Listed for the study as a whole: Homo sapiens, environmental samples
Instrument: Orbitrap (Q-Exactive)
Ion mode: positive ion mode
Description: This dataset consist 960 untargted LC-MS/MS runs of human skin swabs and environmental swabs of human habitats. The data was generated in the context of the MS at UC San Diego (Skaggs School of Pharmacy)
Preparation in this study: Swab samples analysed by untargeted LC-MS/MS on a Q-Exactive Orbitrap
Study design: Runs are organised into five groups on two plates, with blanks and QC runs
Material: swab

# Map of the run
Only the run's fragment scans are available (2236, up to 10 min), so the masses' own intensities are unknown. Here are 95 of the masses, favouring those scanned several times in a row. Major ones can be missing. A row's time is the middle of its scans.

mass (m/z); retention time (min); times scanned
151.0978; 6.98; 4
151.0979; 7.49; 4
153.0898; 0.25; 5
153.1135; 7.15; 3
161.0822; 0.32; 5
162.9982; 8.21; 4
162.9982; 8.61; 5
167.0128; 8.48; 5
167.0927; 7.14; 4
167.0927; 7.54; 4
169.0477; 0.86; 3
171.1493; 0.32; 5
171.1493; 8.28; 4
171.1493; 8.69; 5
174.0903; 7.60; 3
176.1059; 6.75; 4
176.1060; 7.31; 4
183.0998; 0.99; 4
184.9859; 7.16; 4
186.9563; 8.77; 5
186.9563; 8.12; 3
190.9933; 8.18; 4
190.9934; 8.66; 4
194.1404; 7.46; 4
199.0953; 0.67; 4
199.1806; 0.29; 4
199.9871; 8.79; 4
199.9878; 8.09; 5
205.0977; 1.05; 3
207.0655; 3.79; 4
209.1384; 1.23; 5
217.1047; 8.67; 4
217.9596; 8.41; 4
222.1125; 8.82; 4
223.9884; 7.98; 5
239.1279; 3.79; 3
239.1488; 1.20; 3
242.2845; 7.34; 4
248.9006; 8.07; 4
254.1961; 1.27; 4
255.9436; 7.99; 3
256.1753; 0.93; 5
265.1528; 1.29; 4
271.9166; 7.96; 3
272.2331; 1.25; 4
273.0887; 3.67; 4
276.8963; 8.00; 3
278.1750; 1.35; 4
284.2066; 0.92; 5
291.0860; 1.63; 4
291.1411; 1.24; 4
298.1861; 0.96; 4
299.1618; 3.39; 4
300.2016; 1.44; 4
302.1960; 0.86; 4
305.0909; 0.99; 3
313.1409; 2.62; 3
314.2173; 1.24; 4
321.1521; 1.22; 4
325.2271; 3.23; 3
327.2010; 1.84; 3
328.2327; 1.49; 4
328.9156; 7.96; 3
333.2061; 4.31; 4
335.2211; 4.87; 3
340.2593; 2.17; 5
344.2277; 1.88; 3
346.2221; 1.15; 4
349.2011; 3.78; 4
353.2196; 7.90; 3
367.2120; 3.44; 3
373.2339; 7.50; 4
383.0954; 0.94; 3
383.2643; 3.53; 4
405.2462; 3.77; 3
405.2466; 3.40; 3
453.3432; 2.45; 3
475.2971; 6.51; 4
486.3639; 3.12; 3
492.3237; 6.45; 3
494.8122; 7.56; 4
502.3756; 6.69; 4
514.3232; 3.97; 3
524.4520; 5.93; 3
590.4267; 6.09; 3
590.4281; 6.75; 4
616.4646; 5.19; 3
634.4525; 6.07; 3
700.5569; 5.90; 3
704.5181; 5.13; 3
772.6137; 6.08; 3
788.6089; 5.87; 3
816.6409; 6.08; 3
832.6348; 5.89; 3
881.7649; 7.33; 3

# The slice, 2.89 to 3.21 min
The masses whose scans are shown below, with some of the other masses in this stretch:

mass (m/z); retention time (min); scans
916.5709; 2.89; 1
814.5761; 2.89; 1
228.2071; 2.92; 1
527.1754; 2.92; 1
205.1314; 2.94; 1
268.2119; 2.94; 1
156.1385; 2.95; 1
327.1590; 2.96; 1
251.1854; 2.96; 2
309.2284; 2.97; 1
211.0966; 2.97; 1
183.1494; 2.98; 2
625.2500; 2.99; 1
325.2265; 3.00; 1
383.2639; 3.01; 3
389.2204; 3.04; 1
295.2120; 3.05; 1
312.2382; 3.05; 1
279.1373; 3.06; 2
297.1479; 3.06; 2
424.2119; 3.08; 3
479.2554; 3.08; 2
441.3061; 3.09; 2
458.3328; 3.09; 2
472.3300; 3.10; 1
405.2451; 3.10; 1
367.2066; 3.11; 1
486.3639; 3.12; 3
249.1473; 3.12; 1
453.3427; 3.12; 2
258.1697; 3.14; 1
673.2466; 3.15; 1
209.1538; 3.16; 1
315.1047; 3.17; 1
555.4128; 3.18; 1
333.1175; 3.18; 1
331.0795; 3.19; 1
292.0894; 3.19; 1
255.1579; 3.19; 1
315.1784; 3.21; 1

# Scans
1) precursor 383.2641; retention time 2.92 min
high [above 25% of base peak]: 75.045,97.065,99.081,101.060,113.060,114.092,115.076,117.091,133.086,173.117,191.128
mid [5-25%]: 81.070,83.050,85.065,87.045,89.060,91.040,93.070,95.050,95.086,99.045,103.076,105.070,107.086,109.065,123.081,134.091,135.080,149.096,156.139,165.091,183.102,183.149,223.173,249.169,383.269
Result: Ion C18H39O8+, likely [M+H]+ of C18H38O8; structure open. (p = 0.90). Likely class: Organooxygen compounds.
Annotated peaks: 75.045 C3H7O2+; 81.070 C6H9+; 83.050 C5H7O+; 85.065 C5H9O+; 87.045 C4H7O2+; 89.060 C4H9O2+; 91.040 C3H7O3+; 93.070 C7H9+; 95.050 C6H7O+; 95.086 C7H11+; 97.065 C6H9O+; 99.045 C5H7O2+; 99.081 C6H11O+; 101.060 C5H9O2+; 103.076 C5H11O2+; 105.070 C8H9+; 107.086 C8H11+; 109.065 C7H9O+; 113.060 C6H9O2+; 115.076 C6H11O2+; 117.091 C6H13O2+; 123.081 C8H11O+; 135.080 C9H11O+; 149.096 C10H13O+; 165.091 C10H13O2+; 173.117 C9H17O3+; 183.102 C10H15O3+; 191.128 C9H19O4+ loss of C9H20O4; 249.169 C12H25O5+ loss of C6H14O3

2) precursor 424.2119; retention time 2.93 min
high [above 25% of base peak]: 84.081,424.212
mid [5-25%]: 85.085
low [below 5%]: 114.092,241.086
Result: Ion C25H30NO5+, likely [M+H]+ of C25H29NO5; structure open. (p = 0.99). Likely class: Macrolides and analogues.
Annotated peaks: 84.081 C5H10N+; 424.212 precursor
Structure candidates for C25H29NO5 [M+H]+, most likely first: COc1cc2c(cc1O)C1CC(CC3CCCCN31)OC(=O)CCc1ccc(cc1)O2 (0.21); COc1ccc2c(c1O)-c1cc(ccc1O)CCC(=O)OC1CC3CCCCN3C2C1 (0.05); COc1ccc2c(c1O)-c1cccc(c1)C(O)CC(=O)OC1CC3CCCCN3C2C1 (0.03); COc1cccc2c1Oc1cc(ccc1O)CCC(=O)OC1CC3CCCCN3C2C1 (0.03); none of these (0.68)

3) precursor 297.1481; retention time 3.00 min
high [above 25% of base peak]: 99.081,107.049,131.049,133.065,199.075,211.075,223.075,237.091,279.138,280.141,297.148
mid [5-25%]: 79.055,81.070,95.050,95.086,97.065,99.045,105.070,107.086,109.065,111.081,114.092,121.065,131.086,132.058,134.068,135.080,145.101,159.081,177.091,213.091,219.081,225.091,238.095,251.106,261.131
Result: Ion C19H21O3+, likely [M+H]+ of C19H20O3; structure open. (p = 0.95).
Annotated peaks: 79.055 C6H7+; 81.070 C6H9+; 95.050 C6H7O+; 95.086 C7H11+; 97.065 C6H9O+; 99.045 C5H7O2+ loss of C14H14O; 99.081 C6H11O+ loss of C13H10O2; 105.070 C8H9+ loss of C11H12O3; 107.049 C7H7O+ loss of C12H14O2; 107.086 C8H11+ loss of C11H10O3; 109.065 C7H9O+ loss of C12H12O2; 111.081 C7H11O+ loss of C12H10O2; 121.065 C8H9O+ loss of C11H12O2; 131.049 C9H7O+ loss of C10H14O2; 131.086 C10H11+ loss of C9H10O3; 132.058 C9H8O+•; 133.065 C9H9O+ loss of C10H12O2; 135.080 C9H11O+ loss of C10H10O2; 145.101 C11H13+ loss of C8H8O3; 159.081 C11H11O+ loss of C8H10O2; 177.091 C11H13O2+ loss of C8H8O; 199.075 C13H11O2+ loss of C6H10O; 211.075 C14H11O2+ loss of C5H10O; 213.091 C14H13O2+ loss of C5H8O; 219.081 C16H11O+; 223.075 C15H11O2+ loss of C4H10O; 225.091 C15H13O2+ loss of C4H8O; 237.091 C16H13O2+ loss of C3H8O; 251.106 C17H15O2+ loss of C2H6O; 279.138 C19H19O2+ loss of H2O; 297.148 precursor

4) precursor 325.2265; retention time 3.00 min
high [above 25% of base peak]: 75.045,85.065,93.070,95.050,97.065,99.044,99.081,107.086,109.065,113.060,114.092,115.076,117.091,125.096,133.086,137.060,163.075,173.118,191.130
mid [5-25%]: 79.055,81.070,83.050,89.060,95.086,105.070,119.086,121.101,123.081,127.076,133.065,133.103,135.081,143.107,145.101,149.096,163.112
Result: Low-mass fragments fit 149.096 C10H13O+, 145.101 C11H13+, 135.081 C9H11O+, 125.096 C8H13O+, 123.081 C8H11O+, 121.101 C9H13+, 119.086 C9H11+, 117.091 C6H13O2+, 115.076 C6H11O2+, 114.092 C6H12NO+, 113.060 C6H9O2+, 109.065 C7H9O+, 107.086 C8H11+, 105.070 C8H9+, 99.081 C6H11O+, 99.044 C5H7O2+, 97.065 C6H9O+, 95.086 C7H11+, 95.050 C6H7O+, 93.070 C7H9+, 89.060 C4H9O2+, 85.065 C5H9O+, 83.050 C5H7O+, 81.070 C6H9+, 79.055 C6H7+, 75.045 C3H7O2+. Commonly read as 89.060 (polyethylene glycol unit), though other structures fit.

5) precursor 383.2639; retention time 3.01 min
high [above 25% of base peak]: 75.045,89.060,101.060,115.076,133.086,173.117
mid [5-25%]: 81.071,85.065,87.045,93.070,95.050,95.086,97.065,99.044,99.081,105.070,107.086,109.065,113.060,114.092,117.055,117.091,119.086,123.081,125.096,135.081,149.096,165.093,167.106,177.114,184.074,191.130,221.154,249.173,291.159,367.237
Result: Ion C18H39O8+, likely [M+H]+ of C18H38O8; structure open. (p = 0.83). Likely class: Organooxygen compounds. A better scan would help confirm this.
Annotated peaks: 75.045 C3H7O2+; 81.071 C6H9+; 85.065 C5H9O+; 87.045 C4H7O2+; 89.060 C4H9O2+; 93.070 C7H9+; 95.050 C6H7O+; 95.086 C7H11+; 97.065 C6H9O+; 99.044 C5H7O2+; 99.081 C6H11O+; 101.060 C5H9O2+; 105.070 C8H9+; 107.086 C8H11+; 109.065 C7H9O+; 113.060 C6H9O2+; 115.076 C6H11O2+; 117.055 C5H9O3+; 117.091 C6H13O2+; 119.086 C9H11+; 123.081 C8H11O+; 125.096 C8H13O+; 135.081 C9H11O+; 149.096 C10H13O+; 167.106 C10H15O2+; 173.117 C9H17O3+

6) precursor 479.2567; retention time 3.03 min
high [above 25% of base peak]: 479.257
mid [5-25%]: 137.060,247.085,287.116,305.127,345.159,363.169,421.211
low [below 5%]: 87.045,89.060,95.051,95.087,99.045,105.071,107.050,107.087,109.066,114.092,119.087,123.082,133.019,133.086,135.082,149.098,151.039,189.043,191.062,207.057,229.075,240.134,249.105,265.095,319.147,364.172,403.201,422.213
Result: Low-mass fragments fit 114.092 C6H12NO+, 99.045 C5H7O2+, 89.060 C4H9O2+, 87.045 C4H7O2+. Commonly read as 89.060 (polyethylene glycol unit), though other structures fit.

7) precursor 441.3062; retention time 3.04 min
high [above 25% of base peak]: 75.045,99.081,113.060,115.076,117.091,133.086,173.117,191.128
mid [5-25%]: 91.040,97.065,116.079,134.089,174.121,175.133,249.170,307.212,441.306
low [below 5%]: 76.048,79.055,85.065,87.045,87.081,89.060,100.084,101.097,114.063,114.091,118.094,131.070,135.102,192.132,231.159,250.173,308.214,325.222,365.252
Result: Ion C21H45O9+, likely [M+H]+ of C21H44O9; structure open. (p = 0.98). Likely class: Organooxygen compounds.
Annotated peaks: 75.045 C3H7O2+; 85.065 C5H9O+; 91.040 C3H7O3+; 97.065 C6H9O+; 99.081 C6H11O+; 113.060 C6H9O2+; 115.076 C6H11O2+; 117.091 C6H13O2+; 173.117 C9H17O3+; 175.133 C9H19O3+; 191.128 C9H19O4+; 249.170 C12H25O5+ loss of C9H20O4; 307.212 C15H31O6+ loss of C6H14O3; 441.306 precursor

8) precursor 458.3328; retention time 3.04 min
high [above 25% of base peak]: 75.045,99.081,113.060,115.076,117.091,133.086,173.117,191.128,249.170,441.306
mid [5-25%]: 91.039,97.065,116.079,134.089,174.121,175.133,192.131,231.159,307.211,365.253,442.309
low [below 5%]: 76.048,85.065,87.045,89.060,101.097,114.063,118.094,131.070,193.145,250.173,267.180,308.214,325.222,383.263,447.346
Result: Elutes with scan 7, and the two masses fit one molecule, C21H44O9, as [M+H]+ there and [M+NH4]+ here. So this ion is probably C21H48NO9+.
Annotated peaks: 75.045 C3H7O2+; 91.039 C3H7O3+; 97.065 C6H9O+; 99.081 C6H11O+; 113.060 C6H9O2+; 115.076 C6H11O2+; 117.091 C6H13O2+; 173.117 C9H17O3+; 175.133 C9H19O3+; 191.128 C9H19O4+; 231.159 C12H23O4+; 249.170 C12H25O5+; 365.253 C18H37O7+; 441.306 C21H45O9+ loss of NH3

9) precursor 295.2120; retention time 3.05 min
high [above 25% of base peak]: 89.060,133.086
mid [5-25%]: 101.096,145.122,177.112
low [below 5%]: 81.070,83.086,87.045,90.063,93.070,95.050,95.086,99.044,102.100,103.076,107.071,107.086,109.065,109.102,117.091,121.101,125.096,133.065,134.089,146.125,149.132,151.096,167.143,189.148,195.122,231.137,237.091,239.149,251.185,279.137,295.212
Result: The ion is C14H31O6+. (p = 1.00). Likely class: Organooxygen compounds.
Annotated peaks: 83.086 C6H11+; 89.060 C4H9O2+; 101.096 C6H13O+ loss of C8H18O5; 145.122 C8H17O2+ loss of C6H14O4; 177.112 C8H17O4+ loss of C6H14O2; 295.212 precursor

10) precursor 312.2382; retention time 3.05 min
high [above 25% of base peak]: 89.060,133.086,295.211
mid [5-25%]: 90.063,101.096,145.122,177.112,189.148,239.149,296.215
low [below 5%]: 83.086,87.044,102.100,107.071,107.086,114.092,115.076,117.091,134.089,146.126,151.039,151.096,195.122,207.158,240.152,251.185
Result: [M+NH4]+ of C14H30O6, probably 2-[2-[2-[2-(2-butoxyethoxy)ethoxy]ethoxy]ethoxy]ethanol, CCCCOCCOCCOCCOCCOCCO. (p = 0.73). Likely class: Organooxygen compounds.
Annotated peaks: 89.060 C4H9O2+ (*CCOCCO); 101.096 C6H13O+ (*CCOCCCC); 115.076 C6H11O2+; 145.122 C8H17O2+ (*CCOCCOCCCC); 239.149 C10H23O6+ (*OCCOCCOCCOCCOCCO); 295.211 C14H31O6+ loss of NH3
Structure candidates for C14H30O6 [M+NH4]+, most likely first: 2-[2-[2-[2-(2-butoxyethoxy)ethoxy]ethoxy]ethoxy]ethanol, CCCCOCCOCCOCCOCCOCCO (0.73); none of these (0.27)

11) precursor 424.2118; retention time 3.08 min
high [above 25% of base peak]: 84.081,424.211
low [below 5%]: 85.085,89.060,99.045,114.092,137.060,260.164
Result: Tentative composition C25H30NO5+. (p = 0.81).
Annotated peaks: 84.081 C5H10N+; 424.211 precursor
Structure candidates for C25H29NO5 [M+H]+, most likely first: COc1cc2c(cc1O)C1CC(CC3CCCCN31)OC(=O)CCc1ccc(cc1)O2 (0.13); none of these (0.87)

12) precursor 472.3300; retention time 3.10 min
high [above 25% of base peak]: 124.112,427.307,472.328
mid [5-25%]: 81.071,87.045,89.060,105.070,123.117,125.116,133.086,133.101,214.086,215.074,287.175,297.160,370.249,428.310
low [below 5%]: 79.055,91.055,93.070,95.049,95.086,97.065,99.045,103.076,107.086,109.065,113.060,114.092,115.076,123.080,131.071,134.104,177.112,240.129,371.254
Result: Low-mass fragments fit 124.112 C8H14N+, 123.117 C9H15+, 105.070 C8H9+, 89.060 C4H9O2+, 87.045 C4H7O2+, 81.071 C6H9+. Commonly read as 89.060 (polyethylene glycol unit), though other structures fit.

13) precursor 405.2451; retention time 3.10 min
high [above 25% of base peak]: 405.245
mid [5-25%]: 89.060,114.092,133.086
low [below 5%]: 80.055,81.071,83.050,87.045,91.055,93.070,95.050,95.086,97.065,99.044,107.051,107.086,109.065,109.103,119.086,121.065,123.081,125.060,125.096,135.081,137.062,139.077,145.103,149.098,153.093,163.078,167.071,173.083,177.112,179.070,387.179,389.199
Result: Tentative composition C18H38NaO8+. This ion alone may not settle the call. (p = 0.58).
Annotated peaks: 81.071 C6H9+; 83.050 C5H7O+; 87.045 C4H7O2+; 89.060 C4H9O2+; 91.055 C7H7+; 93.070 C7H9+; 95.050 C6H7O+; 95.086 C7H11+; 97.065 C6H9O+; 99.044 C5H7O2+; 107.086 C8H11+; 109.065 C7H9O+; 119.086 C9H11+; 121.065 C8H9O+; 123.081 C8H11O+; 125.060 C7H9O2+; 125.096 C8H13O+; 135.081 C9H11O+; 167.071 C9H11O3+; 177.112 C8H17O4+; 179.070 C10H11O3+; 405.245 precursor

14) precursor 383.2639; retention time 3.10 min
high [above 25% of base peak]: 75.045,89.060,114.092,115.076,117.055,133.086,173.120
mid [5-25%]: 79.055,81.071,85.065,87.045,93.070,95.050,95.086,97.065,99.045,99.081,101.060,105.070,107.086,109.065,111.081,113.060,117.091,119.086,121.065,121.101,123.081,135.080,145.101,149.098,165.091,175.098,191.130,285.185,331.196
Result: Tentative composition C18H39O8+. The call may need more than this one scan. (p = 0.50).
Annotated peaks: 75.045 C3H7O2+; 79.055 C6H7+; 81.071 C6H9+; 85.065 C5H9O+; 87.045 C4H7O2+; 89.060 C4H9O2+; 93.070 C7H9+; 95.050 C6H7O+; 95.086 C7H11+; 97.065 C6H9O+; 99.045 C5H7O2+; 99.081 C6H11O+; 101.060 C5H9O2+; 105.070 C8H9+; 107.086 C8H11+; 109.065 C7H9O+; 111.081 C7H11O+; 113.060 C6H9O2+; 115.076 C6H11O2+; 117.055 C5H9O3+; 117.091 C6H13O2+; 119.086 C9H11+; 121.065 C8H9O+; 121.101 C9H13+; 123.081 C8H11O+; 135.080 C9H11O+; 145.101 C11H13+; 165.091 C10H13O2+

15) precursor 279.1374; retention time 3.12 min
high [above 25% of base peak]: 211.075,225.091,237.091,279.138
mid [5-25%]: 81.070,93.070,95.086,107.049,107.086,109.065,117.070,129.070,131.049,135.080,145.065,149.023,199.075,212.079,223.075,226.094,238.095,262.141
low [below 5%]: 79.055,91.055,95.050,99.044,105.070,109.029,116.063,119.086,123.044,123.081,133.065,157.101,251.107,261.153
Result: Comes out with scan 3, and the two masses fit one molecule, C19H20O3, as [M+H]+ there and [M+H-H2O]+ here. From this scan alone: Tentatively Oc1ccc2cc1Oc1ccc(cc1)CCC=CC=CC2 or a related isomer (C19H18O2, [M+H]+). (p = 0.51).
Annotated peaks: 79.055 C6H7+; 81.070 C6H9+ loss of C13H10O2; 91.055 C7H7+ loss of C12H12O2; 93.070 C7H9+ loss of C12H10O2; 95.050 C6H7O+ loss of C13H12O; 95.086 C7H11+ loss of C12H8O2; 99.044 C5H7O2+ loss of C14H12; 105.070 C8H9+ loss of C11H10O2; 107.049 C7H7O+ loss of C12H12O; 107.086 C8H11+ loss of C11H8O2; 109.029 C6H5O2+ loss of C13H14; 109.065 C7H9O+ loss of C12H10O; 117.070 C9H9+ loss of C10H10O2; 119.086 C9H11+ loss of C10H8O2; 123.044 C7H7O2+ loss of C12H12; 123.081 C8H11O+ loss of C11H8O; 129.070 C10H9+ loss of C9H10O2; 131.049 C9H7O+ loss of C10H12O; 133.065 C9H9O+ loss of C10H10O; 135.080 C9H11O+ loss of C10H8O; 145.065 C10H9O+ loss of C9H10O; 157.101 C12H13+ loss of C7H6O2; 199.075 C13H11O2+ loss of C6H8; 211.075 C14H11O2+ loss of C5H8; 223.075 C15H11O2+ loss of C4H8; 225.091 C15H13O2+ loss of C4H6; 237.091 C16H13O2+ loss of C3H6; 251.107 C17H15O2+ loss of C2H4; 279.138 precursor
Structure candidates for C19H18O2 [M+H]+, most likely first: Oc1ccc2cc1Oc1ccc(cc1)CCC=CC=CC2 (0.41); Oc1ccc2cc1-c1cc(ccc1O)CCC=CC=CC2 (0.03); none of these (0.56)

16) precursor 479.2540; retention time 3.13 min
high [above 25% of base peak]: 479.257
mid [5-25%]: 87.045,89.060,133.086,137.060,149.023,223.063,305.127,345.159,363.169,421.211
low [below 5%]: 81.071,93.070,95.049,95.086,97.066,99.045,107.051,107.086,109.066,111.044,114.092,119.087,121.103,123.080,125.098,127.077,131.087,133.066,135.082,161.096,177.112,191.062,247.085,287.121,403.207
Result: Low-mass fragments fit 123.080 C8H11O+, 114.092 C6H12NO+, 111.044 C6H7O2+, 107.086 C8H11+, 99.045 C5H7O2+, 95.086 C7H11+, 95.049 C6H7O+, 93.070 C7H9+, 89.060 C4H9O2+, 87.045 C4H7O2+. Commonly read as 89.060 (polyethylene glycol unit), though other structures fit.

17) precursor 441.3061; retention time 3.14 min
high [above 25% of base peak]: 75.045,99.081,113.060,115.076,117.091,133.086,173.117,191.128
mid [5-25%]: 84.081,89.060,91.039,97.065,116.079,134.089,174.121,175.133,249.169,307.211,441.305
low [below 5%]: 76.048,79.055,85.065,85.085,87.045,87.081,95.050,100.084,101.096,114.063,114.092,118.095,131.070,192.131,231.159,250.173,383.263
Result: Ion C21H45O9+, likely [M+H]+ of C21H44O9; structure open. (p = 0.98). Likely class: Organooxygen compounds.
Annotated peaks: 75.045 C3H7O2+; 85.065 C5H9O+; 89.060 C4H9O2+; 91.039 C3H7O3+; 97.065 C6H9O+; 99.081 C6H11O+; 113.060 C6H9O2+; 115.076 C6H11O2+; 117.091 C6H13O2+; 131.070 C6H11O3+; 173.117 C9H17O3+; 175.133 C9H19O3+; 191.128 C9H19O4+; 249.169 C12H25O5+ loss of C9H20O4; 307.211 C15H31O6+ loss of C6H14O3; 441.305 precursor

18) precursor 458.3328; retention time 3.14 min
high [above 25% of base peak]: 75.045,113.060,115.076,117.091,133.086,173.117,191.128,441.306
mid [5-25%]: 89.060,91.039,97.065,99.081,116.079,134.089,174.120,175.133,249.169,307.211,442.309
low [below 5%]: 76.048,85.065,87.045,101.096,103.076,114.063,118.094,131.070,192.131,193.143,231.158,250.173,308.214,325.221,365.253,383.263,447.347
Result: Comes out with scan 7, and the two masses fit one molecule, C21H44O9, as [M+H]+ there and [M+NH4]+ here. So this ion is probably C21H48NO9+.
Annotated peaks: 75.045 C3H7O2+; 89.060 C4H9O2+; 91.039 C3H7O3+; 97.065 C6H9O+; 99.081 C6H11O+; 113.060 C6H9O2+; 115.076 C6H11O2+; 117.091 C6H13O2+; 173.117 C9H17O3+; 175.133 C9H19O3+; 191.128 C9H19O4+; 231.158 C12H23O4+; 249.169 C12H25O5+; 365.253 C18H37O7+; 441.306 C21H45O9+ loss of NH3

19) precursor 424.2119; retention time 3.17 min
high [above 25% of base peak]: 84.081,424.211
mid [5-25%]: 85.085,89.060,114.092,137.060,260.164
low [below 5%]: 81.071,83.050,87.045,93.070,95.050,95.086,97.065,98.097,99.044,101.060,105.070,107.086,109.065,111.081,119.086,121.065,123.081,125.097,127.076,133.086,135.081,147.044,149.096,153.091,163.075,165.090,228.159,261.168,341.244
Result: Tentatively COc1ccc(C2CC(OC(=O)C=Cc3ccc(O)cc3)CC3CCCCN32)cc1O or a related isomer (C25H29NO5, [M+H]+). (p = 0.50).
Annotated peaks: 84.081 C5H10N+; 114.092 C6H12NO+; 137.060 C8H9O2+; 260.164 C16H22NO2+ loss of C9H8O3; 424.211 precursor
Structure candidates for C25H29NO5 [M+H]+, most likely first: COc1ccc(C2CC(OC(=O)C=Cc3ccc(O)cc3)CC3CCCCN32)cc1O (0.32); none of these (0.68)

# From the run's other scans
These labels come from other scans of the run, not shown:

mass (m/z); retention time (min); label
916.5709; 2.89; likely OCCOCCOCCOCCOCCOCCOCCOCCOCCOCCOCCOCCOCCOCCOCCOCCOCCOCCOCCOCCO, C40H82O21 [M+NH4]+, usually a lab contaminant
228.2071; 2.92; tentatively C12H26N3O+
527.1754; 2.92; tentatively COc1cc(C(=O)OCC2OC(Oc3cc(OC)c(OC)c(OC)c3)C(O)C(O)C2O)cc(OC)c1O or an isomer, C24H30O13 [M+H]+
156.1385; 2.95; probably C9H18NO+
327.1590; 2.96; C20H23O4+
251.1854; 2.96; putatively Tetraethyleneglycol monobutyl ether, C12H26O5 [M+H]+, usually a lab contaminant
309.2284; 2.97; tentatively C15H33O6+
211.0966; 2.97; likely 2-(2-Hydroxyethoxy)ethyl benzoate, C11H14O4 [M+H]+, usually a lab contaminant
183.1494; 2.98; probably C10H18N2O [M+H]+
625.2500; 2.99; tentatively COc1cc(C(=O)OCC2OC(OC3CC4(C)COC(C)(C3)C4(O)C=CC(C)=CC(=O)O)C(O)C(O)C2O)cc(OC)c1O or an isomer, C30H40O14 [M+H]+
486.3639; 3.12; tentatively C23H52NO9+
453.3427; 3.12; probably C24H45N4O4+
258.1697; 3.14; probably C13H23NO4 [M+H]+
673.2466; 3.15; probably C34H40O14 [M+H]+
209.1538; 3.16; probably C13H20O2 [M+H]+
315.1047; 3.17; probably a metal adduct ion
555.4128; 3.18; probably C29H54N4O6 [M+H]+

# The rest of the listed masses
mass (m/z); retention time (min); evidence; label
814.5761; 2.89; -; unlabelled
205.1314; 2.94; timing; probably [M+Na]+ of the molecule that gives 183.1494 (C10H18N2O)
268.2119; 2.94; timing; probably [M+NH4]+ of the molecule that gives 251.1854 (putatively Tetraethyleneglycol monobutyl ether), usually a lab contaminant
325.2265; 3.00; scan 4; unlabelled
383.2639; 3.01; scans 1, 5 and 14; probably C18H38O8 [M+H]+
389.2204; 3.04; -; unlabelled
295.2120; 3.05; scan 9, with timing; probably [M+H]+ of the molecule that gives 312.2382 (C14H30O6), usually a lab contaminant
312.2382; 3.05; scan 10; likely 2-[2-[2-[2-(2-butoxyethoxy)ethoxy]ethoxy]ethoxy]ethanol, C14H30O6 [M+NH4]+, usually a lab contaminant
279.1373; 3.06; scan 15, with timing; tentatively Oc1ccc2cc1Oc1ccc(cc1)CCC=CC=CC2 or an isomer, C19H18O2 [M+H]+, though it may just be [M+H-H2O]+ of the molecule that gives 297.1479 (C19H20O3)
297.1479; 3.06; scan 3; probably C19H20O3 [M+H]+
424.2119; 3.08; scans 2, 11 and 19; tentatively COc1ccc(C2CC(OC(=O)C=Cc3ccc(O)cc3)CC3CCCCN32)cc1O or an isomer, C25H29NO5 [M+H]+
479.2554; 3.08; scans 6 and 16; unlabelled
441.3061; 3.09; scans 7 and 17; probably C21H44O9 [M+H]+
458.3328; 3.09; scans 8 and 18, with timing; probably [M+NH4]+ of the molecule that gives 441.3061 (C21H44O9)
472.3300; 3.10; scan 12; unlabelled
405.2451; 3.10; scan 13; tentatively C18H38NaO8+
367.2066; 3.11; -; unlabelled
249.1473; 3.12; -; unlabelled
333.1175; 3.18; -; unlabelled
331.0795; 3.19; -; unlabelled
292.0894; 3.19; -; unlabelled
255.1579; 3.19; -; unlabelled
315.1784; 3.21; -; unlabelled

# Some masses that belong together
- At 2.96 min, 2 masses probably come from one molecule, putatively Tetraethyleneglycol monobutyl ether (C12H26O5), usually a lab contaminant: 251.1854 [M+H]+ and 268.2119 [M+NH4]+.
- At 2.98 min, 2 masses probably come from one molecule, C10H18N2O: 183.1494 [M+H]+ and 205.1314 [M+Na]+.
- At 3.05 min, 2 masses probably come from one molecule, likely 2-[2-[2-[2-(2-butoxyethoxy)ethoxy]ethoxy]ethoxy]ethanol (C14H30O6), usually a lab contaminant: 312.2382 [M+NH4]+ and 295.2120 [M+H]+.
- At 3.09 min, 2 masses probably come from one molecule, C21H44O9: 441.3061 [M+H]+ and 458.3328 [M+NH4]+.